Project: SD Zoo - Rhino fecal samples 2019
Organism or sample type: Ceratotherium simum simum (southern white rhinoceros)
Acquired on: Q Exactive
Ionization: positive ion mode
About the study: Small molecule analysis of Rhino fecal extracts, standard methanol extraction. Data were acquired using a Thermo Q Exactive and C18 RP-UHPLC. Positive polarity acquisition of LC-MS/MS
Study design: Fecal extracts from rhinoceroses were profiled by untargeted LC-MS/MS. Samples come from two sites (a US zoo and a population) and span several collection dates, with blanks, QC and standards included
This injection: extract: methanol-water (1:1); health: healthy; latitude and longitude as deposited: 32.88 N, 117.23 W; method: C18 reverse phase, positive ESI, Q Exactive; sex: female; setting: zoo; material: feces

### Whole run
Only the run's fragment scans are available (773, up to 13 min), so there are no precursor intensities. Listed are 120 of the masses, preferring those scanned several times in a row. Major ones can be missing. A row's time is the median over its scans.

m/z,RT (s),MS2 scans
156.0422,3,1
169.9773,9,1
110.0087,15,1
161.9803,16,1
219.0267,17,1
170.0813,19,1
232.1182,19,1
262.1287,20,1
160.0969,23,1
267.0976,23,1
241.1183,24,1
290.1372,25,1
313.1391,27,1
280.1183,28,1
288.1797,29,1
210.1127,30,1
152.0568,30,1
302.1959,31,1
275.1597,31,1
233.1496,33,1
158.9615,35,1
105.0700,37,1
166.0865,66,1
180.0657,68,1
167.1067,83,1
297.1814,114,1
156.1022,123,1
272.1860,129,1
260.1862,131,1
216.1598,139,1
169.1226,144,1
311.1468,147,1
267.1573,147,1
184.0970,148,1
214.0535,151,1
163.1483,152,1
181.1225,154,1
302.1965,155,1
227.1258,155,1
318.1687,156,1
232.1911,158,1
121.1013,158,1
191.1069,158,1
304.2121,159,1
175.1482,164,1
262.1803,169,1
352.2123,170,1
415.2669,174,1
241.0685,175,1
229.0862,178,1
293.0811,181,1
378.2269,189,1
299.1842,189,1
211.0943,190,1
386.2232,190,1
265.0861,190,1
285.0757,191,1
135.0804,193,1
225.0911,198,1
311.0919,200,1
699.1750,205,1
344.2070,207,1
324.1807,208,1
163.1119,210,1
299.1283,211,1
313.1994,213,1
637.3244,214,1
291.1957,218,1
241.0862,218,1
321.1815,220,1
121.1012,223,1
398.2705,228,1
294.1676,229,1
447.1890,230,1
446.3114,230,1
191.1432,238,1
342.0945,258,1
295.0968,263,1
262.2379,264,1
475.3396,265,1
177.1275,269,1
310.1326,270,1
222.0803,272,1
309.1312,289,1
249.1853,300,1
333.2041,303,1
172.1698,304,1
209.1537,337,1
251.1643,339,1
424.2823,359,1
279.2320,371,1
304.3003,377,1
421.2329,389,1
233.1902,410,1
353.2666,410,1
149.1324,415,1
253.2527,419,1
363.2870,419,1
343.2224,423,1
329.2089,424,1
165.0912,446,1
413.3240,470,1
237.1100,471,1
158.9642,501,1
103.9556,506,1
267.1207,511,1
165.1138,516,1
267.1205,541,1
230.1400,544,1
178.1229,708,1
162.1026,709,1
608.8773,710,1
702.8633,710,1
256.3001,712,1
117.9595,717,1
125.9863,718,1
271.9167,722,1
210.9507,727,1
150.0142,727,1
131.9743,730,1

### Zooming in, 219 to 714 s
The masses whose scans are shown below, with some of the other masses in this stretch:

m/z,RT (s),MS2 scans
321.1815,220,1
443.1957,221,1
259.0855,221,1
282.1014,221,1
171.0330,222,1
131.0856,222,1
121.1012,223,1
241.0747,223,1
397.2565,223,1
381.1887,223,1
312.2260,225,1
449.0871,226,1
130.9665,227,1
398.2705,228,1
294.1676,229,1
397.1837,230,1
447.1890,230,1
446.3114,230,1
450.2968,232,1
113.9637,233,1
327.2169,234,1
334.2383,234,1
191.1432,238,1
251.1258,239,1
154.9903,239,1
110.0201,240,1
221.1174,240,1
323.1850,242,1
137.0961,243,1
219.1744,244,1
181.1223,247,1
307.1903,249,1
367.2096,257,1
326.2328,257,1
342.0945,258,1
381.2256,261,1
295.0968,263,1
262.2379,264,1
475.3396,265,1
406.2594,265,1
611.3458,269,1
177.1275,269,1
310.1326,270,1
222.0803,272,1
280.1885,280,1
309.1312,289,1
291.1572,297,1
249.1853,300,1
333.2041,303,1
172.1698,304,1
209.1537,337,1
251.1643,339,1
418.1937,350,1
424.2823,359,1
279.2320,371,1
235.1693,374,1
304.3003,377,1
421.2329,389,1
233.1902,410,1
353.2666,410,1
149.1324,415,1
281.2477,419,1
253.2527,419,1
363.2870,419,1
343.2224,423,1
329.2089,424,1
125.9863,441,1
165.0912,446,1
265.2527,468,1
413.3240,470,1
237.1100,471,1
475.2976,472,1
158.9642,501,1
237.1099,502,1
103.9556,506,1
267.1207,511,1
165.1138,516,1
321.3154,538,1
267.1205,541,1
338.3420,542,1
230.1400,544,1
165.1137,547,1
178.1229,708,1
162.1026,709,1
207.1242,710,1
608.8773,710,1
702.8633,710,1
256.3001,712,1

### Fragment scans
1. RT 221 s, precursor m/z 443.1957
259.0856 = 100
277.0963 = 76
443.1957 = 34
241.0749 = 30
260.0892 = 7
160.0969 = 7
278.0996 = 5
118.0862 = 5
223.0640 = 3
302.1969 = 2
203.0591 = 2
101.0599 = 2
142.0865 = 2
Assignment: Small ions: 160.0969 C7H14NO3+, 118.0862 C5H12NO2+. No formula scored well. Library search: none.

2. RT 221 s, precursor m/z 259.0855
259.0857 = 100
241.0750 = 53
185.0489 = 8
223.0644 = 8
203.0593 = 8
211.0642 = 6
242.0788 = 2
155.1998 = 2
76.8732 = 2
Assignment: Reads as metal adduct ion.

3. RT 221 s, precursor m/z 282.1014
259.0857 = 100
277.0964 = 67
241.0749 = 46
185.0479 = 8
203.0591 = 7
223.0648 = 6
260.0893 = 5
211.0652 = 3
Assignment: Reads as metal adduct ion.

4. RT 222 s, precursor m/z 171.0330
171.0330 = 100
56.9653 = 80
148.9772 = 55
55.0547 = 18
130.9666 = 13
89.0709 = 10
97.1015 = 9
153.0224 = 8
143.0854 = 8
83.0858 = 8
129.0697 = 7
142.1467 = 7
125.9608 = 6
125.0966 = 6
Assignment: Precursor loses H2O to 153.0224. Small ions: 55.0547 C4H7+. No formula scored well. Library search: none.

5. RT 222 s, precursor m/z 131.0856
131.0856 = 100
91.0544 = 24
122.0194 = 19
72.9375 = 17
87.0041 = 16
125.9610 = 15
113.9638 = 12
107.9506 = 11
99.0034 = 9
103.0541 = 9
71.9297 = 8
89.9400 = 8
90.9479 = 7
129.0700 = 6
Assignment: Precursor loses C2H4 to 103.0541. Small ions: 129.0700 C10H9+, 103.0541 C8H7+, 91.0544 C7H7+. Possible markers: 91.0544 (benzyl or tropylium). No formula scored well. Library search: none.

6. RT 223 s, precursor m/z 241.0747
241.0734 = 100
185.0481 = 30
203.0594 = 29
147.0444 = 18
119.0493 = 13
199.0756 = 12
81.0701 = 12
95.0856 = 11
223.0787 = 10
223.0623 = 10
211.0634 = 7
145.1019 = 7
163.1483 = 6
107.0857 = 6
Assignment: Likely calcium adduct ion: CaC7H20NO3Cl+.

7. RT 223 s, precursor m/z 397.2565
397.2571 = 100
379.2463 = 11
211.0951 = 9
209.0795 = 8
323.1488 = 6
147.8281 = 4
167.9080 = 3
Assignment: Tentative composition C20H38NaO6+.
Peaks: 209.0795: C9H14NaO4+; 211.0951: C9H16NaO4+; 379.2463: C20H36NaO5+; 397.2571: C20H38NaO6+ (precursor)

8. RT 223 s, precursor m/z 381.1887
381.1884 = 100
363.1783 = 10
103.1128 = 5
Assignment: Tentative composition C18H30NaO7+. This scan alone may not settle the call.
Peaks: 103.1128: C6H15O+; 363.1783: C18H28NaO6+; 381.1884: C18H30NaO7+ (precursor)

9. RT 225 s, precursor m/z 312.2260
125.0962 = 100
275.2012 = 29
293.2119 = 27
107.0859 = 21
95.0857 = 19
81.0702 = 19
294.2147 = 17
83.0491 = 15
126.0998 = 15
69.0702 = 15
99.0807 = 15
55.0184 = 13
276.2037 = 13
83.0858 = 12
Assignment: Tentative composition C18H31O4+. What was isolated is the M+1 isotope of that ion.

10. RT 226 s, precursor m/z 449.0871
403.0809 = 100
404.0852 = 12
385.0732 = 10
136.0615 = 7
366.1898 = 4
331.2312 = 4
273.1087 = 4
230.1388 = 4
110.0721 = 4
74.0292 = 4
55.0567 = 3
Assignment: Tentative composition C24H17O9+. This scan alone may not settle the call.
Peaks: 403.0809: C23H15O7+

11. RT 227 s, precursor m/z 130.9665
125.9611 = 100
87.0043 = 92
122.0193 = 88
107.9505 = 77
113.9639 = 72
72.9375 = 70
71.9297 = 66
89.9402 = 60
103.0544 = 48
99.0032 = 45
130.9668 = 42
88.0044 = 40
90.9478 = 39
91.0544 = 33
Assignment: Likely iron adduct ion: FeC2H5NO2+.

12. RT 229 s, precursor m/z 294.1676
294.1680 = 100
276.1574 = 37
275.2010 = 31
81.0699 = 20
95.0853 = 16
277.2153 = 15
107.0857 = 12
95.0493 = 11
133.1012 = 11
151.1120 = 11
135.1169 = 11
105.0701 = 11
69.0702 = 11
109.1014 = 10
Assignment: Tentative composition C14H25NNaO4+. Another ion of the same compound would help confirm this.
Peaks: 69.0702: C5H9+; 81.0699: C6H9+; 95.0493: C6H7O+; 95.0853: C7H11+; 105.0701: C8H9+; 107.0857: C8H11+; 109.1014: C8H13+; 133.1012: C10H13+; 135.1169: C10H15+; 151.1120: C10H15O+; 276.1574: C14H23NNaO3+; 294.1680: C14H25NNaO4+ (precursor)

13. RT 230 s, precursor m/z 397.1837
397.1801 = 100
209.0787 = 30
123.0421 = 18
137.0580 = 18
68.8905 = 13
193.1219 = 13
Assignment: Composition C18H30NaO8+; not identified further.
Chance of each structure for C18H30O8 [M+Na]+: tetraethyl hexane-1,1,6,6-tetracarboxylate, CCOC(=O)C(CCCCC(C(=O)OCC)C(=O)OCC)C(=O)OCC: 37%; none of these: 63%
Peaks: 123.0421: C5H8NaO2+; 137.0580: C6H10NaO2+; 193.1219: C12H17O2+; 209.0787: C9H14NaO4+; 397.1801: C18H30NaO8+ (precursor)

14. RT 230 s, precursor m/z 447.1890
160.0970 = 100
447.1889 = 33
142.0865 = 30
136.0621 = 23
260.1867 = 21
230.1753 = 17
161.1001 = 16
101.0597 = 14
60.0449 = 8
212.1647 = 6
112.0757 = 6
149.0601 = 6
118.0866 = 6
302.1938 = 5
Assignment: Tentative composition C24H28N2NaO5+. This scan alone may not settle the call.
Peaks: 60.0449: C2H6NO+; 101.0597: C5H9O2+; 112.0757: C6H10NO+; 118.0866: C5H12NO2+; 142.0865: C7H12NO2+; 149.0601: C9H9O2+; 160.0970: C7H14NO3+; 212.1647: C12H22NO2+; 447.1889: C24H28N2NaO5+ (precursor)

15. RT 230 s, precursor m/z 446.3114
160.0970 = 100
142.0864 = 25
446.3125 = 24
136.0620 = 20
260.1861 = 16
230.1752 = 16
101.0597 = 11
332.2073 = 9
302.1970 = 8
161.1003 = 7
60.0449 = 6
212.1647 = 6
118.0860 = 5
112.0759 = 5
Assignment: Tentative composition C23H44NO7+.
Chance of each structure for C23H43NO7 [M+H]+: CCC1CCC(C)C(OC2C(C)CC(C)C(OC3OCC(C)(O)C(NC)C3O)C2O)O1: 33%; none of these: 67%
Peaks: 60.0449: C2H6NO+; 101.0597: C5H9O2+; 112.0759: C6H10NO+; 118.0860: C5H12NO2+; 142.0864: C7H12NO2+; 160.0970: C7H14NO3+; 212.1647: C12H22NO2+; 230.1752: C12H24NO3+; 260.1861: C13H26NO4+; 302.1970: C15H28NO5+; 332.2073: C16H30NO6+; 446.3125: C23H44NO7+ (precursor)

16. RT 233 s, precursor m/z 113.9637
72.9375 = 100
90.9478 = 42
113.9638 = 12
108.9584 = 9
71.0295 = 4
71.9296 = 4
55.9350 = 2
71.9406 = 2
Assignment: Likely iron adduct ion: FeC2H4NO+.

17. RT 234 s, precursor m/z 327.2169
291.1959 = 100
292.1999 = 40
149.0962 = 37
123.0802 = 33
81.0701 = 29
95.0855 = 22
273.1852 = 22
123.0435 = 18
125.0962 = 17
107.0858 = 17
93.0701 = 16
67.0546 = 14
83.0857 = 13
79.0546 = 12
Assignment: Likely formula C18H30O5 ([M+H]+, ion C18H31O5+).
Peaks: 67.0546: C5H7+; 79.0546: C6H7+; 81.0701: C6H9+; 83.0857: C6H11+; 93.0701: C7H9+; 95.0855: C7H11+; 107.0858: C8H11+; 123.0435: C7H7O2+; 123.0802: C8H11O+; 125.0962: C8H13O+; 149.0962: C10H13O+; 273.1852: C18H25O2+; 291.1959: C18H27O3+

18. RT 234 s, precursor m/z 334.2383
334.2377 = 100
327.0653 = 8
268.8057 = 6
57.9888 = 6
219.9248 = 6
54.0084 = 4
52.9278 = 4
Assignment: Tentative composition C20H32NO3+. This scan alone may not settle the call.

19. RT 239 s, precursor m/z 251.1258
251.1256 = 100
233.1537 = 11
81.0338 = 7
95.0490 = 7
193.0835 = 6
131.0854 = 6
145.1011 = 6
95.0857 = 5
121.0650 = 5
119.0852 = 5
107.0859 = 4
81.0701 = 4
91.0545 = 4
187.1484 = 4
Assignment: Likely formula C12H20O4 ([M+Na]+, ion C12H20NaO4+).
Peaks: 81.0338: C5H5O+; 81.0701: C6H9+; 91.0545: C7H7+; 95.0490: C6H7O+; 95.0857: C7H11+; 107.0859: C8H11+; 119.0852: C9H11+; 121.0650: C8H9O+; 131.0854: C10H11+; 145.1011: C11H13+; 193.0835: C9H14NaO3+; 251.1256: C12H20NaO4+ (precursor)

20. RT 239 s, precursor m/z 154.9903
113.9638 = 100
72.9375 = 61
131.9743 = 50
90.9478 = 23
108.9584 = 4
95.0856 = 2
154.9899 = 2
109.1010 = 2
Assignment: Reads as inorganic or metal-containing ion.

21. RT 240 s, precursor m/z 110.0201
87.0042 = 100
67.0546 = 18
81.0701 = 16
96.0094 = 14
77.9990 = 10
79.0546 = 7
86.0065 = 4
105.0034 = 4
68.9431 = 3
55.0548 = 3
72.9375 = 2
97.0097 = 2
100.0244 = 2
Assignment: No formula scored well. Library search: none.

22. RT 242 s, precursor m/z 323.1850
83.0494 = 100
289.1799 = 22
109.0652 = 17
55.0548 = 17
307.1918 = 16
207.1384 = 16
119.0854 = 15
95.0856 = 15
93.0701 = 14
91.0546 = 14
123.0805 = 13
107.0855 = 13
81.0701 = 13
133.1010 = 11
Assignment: Tentative composition C18H27O5+.
Peaks: 55.0548: C4H7+; 81.0701: C6H9+; 83.0494: C5H7O+; 91.0546: C7H7+; 93.0701: C7H9+; 95.0856: C7H11+; 107.0855: C8H11+; 109.0652: C7H9O+; 119.0854: C9H11+; 123.0805: C8H11O+; 133.1010: C10H13+; 207.1384: C13H19O2+

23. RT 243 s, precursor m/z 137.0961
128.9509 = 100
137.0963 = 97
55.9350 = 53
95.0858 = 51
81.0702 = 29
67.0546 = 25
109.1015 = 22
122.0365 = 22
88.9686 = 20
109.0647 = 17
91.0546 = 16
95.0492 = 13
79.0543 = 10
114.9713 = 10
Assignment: Composition C9H13O+; not identified further.

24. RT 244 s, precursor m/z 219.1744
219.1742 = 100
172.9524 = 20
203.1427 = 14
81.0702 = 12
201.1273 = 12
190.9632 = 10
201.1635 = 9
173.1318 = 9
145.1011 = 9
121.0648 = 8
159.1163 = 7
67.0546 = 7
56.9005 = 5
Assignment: Composition C15H23O+; not identified further.
Peaks: 67.0546: C5H7+; 81.0702: C6H9+; 121.0648: C8H9O+; 145.1011: C11H13+; 159.1163: C12H15+; 173.1318: C13H17+; 201.1635: C15H21+; 203.1427: C14H19O+; 219.1742: C15H23O+ (precursor)

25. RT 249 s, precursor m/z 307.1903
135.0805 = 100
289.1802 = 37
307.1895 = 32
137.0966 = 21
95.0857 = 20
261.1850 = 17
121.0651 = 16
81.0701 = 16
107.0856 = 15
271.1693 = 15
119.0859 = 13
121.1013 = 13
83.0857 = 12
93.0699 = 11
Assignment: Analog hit: 12,15-dihydroxy-7-methyl-8-oxabicyclo[11.3.0]hexadeca-2,10-dien-9-one | CC1CCCC=CC2CC(O)CC2C(O)C=CC(=O)O1 | [M+H-H2O]+ | delta +44.0262 | +C2H4O. Ion formula C18H27O4+. The scaffold is a hypothesis.
Peaks: 81.0701: C6H9+; 83.0857: C6H11+; 93.0699: C7H9+; 95.0857: C7H11+; 107.0856: C8H11+; 119.0859: C9H11+; 121.0651: C8H9O+; 121.1013: C9H13+; 135.0805: C9H11O+; 137.0966: C9H13O+; 261.1850: C17H25O2+; 271.1693: C18H23O2+; 289.1802: C18H25O3+; 307.1895: C18H27O4+ (precursor)

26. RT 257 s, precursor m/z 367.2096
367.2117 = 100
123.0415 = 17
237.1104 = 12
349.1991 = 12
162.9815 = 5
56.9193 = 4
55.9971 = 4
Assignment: Composition C18H32NaO6+; not identified further.
Peaks: 123.0415: C5H8NaO2+; 237.1104: C11H18NaO4+; 349.1991: C18H30NaO5+; 367.2117: C18H32NaO6+ (precursor)

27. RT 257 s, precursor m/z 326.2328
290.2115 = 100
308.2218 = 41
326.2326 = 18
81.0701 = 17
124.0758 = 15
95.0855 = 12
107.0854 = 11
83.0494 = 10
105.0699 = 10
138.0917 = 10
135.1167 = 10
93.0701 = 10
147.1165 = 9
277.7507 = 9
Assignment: Composition C18H32NO4+; not identified further.
Peaks: 81.0701: C6H9+; 83.0494: C5H7O+; 93.0701: C7H9+; 95.0855: C7H11+; 105.0699: C8H9+; 107.0854: C8H11+; 124.0758: C7H10NO+; 135.1167: C10H15+; 138.0917: C8H12NO+; 147.1165: C11H15+; 290.2115: C18H28NO2+; 308.2218: C18H30NO3+; 326.2326: C18H32NO4+ (precursor)

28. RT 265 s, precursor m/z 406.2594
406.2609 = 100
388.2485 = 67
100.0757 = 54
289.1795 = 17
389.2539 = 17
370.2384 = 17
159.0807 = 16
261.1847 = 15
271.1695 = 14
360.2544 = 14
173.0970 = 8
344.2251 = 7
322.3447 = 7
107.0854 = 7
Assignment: Composition C23H36NO5+; not identified further.
Peaks: 100.0757: C5H10NO+; 107.0854: C8H11+; 159.0807: C11H11O+; 173.0970: C12H13O+; 261.1847: C17H25O2+; 271.1695: C18H23O2+; 289.1795: C18H25O3+; 360.2544: C22H34NO3+; 370.2384: C23H32NO3+; 388.2485: C23H34NO4+; 406.2609: C23H36NO5+ (precursor)

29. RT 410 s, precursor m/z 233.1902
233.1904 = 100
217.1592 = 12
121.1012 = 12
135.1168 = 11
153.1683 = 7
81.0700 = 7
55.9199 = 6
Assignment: Likely formula C16H24O ([M+H]+, ion C16H25O+).
Chance of each structure for C16H24O [M+H]+: 1-(2,6,6-Trimethyl-2-cyclohexen-1-yl)-1,6-heptadien-3-one, C=CCCC(=O)C=CC1C(C)=CCCC1(C)C: 44%; 9,13-dimethyltetradeca-1,6,9,12-tetraen-5-one, C=CCCC(=O)C=CCC(C)=CCC=C(C)C: 12%; 1-(2,6,6-trimethylcyclohex-2-en-1-yl)hepta-1,4-dien-3-one, CCC=CC(=O)C=CC1C(C)=CCCC1(C)C: 9%; none of these: 35%
Peaks: 81.0700: C6H9+; 121.1012: C9H13+; 135.1168: C10H15+; 217.1592: C15H21O+; 233.1904: C16H25O+ (precursor)

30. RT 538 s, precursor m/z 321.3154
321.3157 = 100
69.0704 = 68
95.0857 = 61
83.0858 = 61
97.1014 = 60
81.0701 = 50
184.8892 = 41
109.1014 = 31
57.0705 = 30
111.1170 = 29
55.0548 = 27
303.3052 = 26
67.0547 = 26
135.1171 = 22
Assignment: Composition C22H41O+; not identified further. Class: Fatty Acyls.
Peaks: 55.0548: C4H7+; 57.0705: C4H9+; 67.0547: C5H7+; 69.0704: C5H9+; 81.0701: C6H9+; 83.0858: C6H11+; 95.0857: C7H11+; 97.1014: C7H13+; 109.1014: C8H13+; 111.1170: C8H15+; 135.1171: C10H15+; 303.3052: C22H39+; 321.3157: C22H41O+ (precursor)

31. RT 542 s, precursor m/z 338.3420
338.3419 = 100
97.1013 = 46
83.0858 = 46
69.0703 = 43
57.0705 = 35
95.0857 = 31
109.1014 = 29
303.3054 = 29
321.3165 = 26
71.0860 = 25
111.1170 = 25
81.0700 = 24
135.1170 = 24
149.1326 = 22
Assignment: Lipid FA 22:1 amide (C22H43NO, [M+H]+), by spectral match.
Peaks: 57.0705: C4H9+; 69.0703: C5H9+; 71.0860: C5H11+; 81.0700: C6H9+; 83.0858: C6H11+; 95.0857: C7H11+; 97.1013: C7H13+; 109.1014: C8H13+; 111.1170: C8H15+; 135.1170: C10H15+; 149.1326: C11H17+; 303.3054: C22H39+; 321.3165: C22H41O+; 338.3419: C22H44NO+ (precursor)

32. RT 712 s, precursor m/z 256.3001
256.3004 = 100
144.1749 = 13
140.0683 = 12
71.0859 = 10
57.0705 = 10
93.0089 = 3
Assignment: Composition C17H38N+; not identified further.
Peaks: 57.0705: C4H9+; 71.0859: C5H11+; 144.1749: C9H22N+; 256.3004: C17H38N+ (precursor)

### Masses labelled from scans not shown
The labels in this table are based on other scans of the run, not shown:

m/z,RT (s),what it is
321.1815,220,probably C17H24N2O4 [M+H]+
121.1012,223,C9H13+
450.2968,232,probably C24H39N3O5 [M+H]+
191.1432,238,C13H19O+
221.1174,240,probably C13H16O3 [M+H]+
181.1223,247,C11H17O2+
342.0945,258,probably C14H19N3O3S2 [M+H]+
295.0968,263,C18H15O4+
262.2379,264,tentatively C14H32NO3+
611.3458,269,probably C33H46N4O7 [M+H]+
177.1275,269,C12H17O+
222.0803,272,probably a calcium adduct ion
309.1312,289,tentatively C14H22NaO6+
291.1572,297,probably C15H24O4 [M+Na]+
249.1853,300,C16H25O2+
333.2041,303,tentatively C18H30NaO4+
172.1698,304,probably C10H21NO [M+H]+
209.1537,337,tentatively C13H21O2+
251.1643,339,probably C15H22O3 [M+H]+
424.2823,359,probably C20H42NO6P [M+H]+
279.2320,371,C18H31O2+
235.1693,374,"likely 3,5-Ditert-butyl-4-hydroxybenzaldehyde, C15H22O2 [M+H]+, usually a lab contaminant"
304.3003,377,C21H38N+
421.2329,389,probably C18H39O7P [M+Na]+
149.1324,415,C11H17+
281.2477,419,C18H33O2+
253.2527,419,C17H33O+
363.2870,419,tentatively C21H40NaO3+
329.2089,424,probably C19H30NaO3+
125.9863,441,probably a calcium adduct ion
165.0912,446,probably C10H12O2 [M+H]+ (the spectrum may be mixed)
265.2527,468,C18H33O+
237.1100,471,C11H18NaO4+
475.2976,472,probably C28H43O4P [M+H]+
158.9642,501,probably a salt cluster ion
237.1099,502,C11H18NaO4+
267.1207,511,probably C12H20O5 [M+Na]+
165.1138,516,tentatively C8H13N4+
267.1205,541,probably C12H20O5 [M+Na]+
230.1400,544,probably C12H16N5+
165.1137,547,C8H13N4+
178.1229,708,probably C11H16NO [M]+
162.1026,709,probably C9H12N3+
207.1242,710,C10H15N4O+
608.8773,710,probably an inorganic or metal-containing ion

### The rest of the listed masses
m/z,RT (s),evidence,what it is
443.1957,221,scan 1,unassigned
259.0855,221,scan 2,probably a metal adduct ion
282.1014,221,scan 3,probably a metal adduct ion
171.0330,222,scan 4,unassigned
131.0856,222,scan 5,unassigned
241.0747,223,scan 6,probably a calcium adduct ion
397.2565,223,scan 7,tentatively C20H38NaO6+
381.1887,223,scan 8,tentatively C18H30NaO7+
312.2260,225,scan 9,perhaps an isotope peak of C18H31O4+
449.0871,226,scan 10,tentatively C24H17O9+
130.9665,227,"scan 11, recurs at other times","probably an iron adduct ion (perhaps background, or a peak's tail)"
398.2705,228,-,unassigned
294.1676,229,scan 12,tentatively C14H25NNaO4+
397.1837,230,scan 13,C18H30NaO8+
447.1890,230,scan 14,tentatively C24H28N2NaO5+
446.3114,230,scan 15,tentatively C23H44NO7+
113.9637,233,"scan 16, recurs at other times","probably an iron adduct ion (perhaps background, or a peak's tail)"
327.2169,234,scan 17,probably C18H30O5 [M+H]+
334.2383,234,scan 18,tentatively C20H32NO3+
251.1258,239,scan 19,probably C12H20O4 [M+Na]+
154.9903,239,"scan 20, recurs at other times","probably an inorganic or metal-containing ion (perhaps background, or a peak's tail)"
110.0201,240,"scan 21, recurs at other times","unassigned (perhaps background, or a peak's tail)"
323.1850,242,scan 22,tentatively C18H27O5+
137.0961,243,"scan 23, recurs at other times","probably C9H13O+ (perhaps background, or a peak's tail)"
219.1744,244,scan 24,C15H23O+
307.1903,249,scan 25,C18H27O4+
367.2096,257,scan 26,C18H32NaO6+
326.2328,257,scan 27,C18H32NO4+
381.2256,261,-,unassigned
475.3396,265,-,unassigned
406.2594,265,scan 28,C23H36NO5+
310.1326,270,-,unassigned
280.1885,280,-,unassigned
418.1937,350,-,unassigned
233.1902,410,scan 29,probably C16H24O [M+H]+
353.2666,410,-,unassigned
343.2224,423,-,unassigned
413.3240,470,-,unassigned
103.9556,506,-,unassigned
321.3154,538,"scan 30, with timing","probably [M+H-NH3]+ of the molecule that gives 338.3420 (putatively FA 22:1 amide), usually a lab contaminant"
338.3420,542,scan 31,"putatively FA 22:1 amide, C22H43NO [M+H]+, usually a lab contaminant"
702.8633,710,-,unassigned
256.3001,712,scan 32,C17H38N+

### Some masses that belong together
- At 542 s, 2 masses probably come from one molecule, putatively FA 22:1 amide (C22H43NO), usually a lab contaminant: 338.3420 [M+H]+ and 321.3154 [M+H-NH3]+.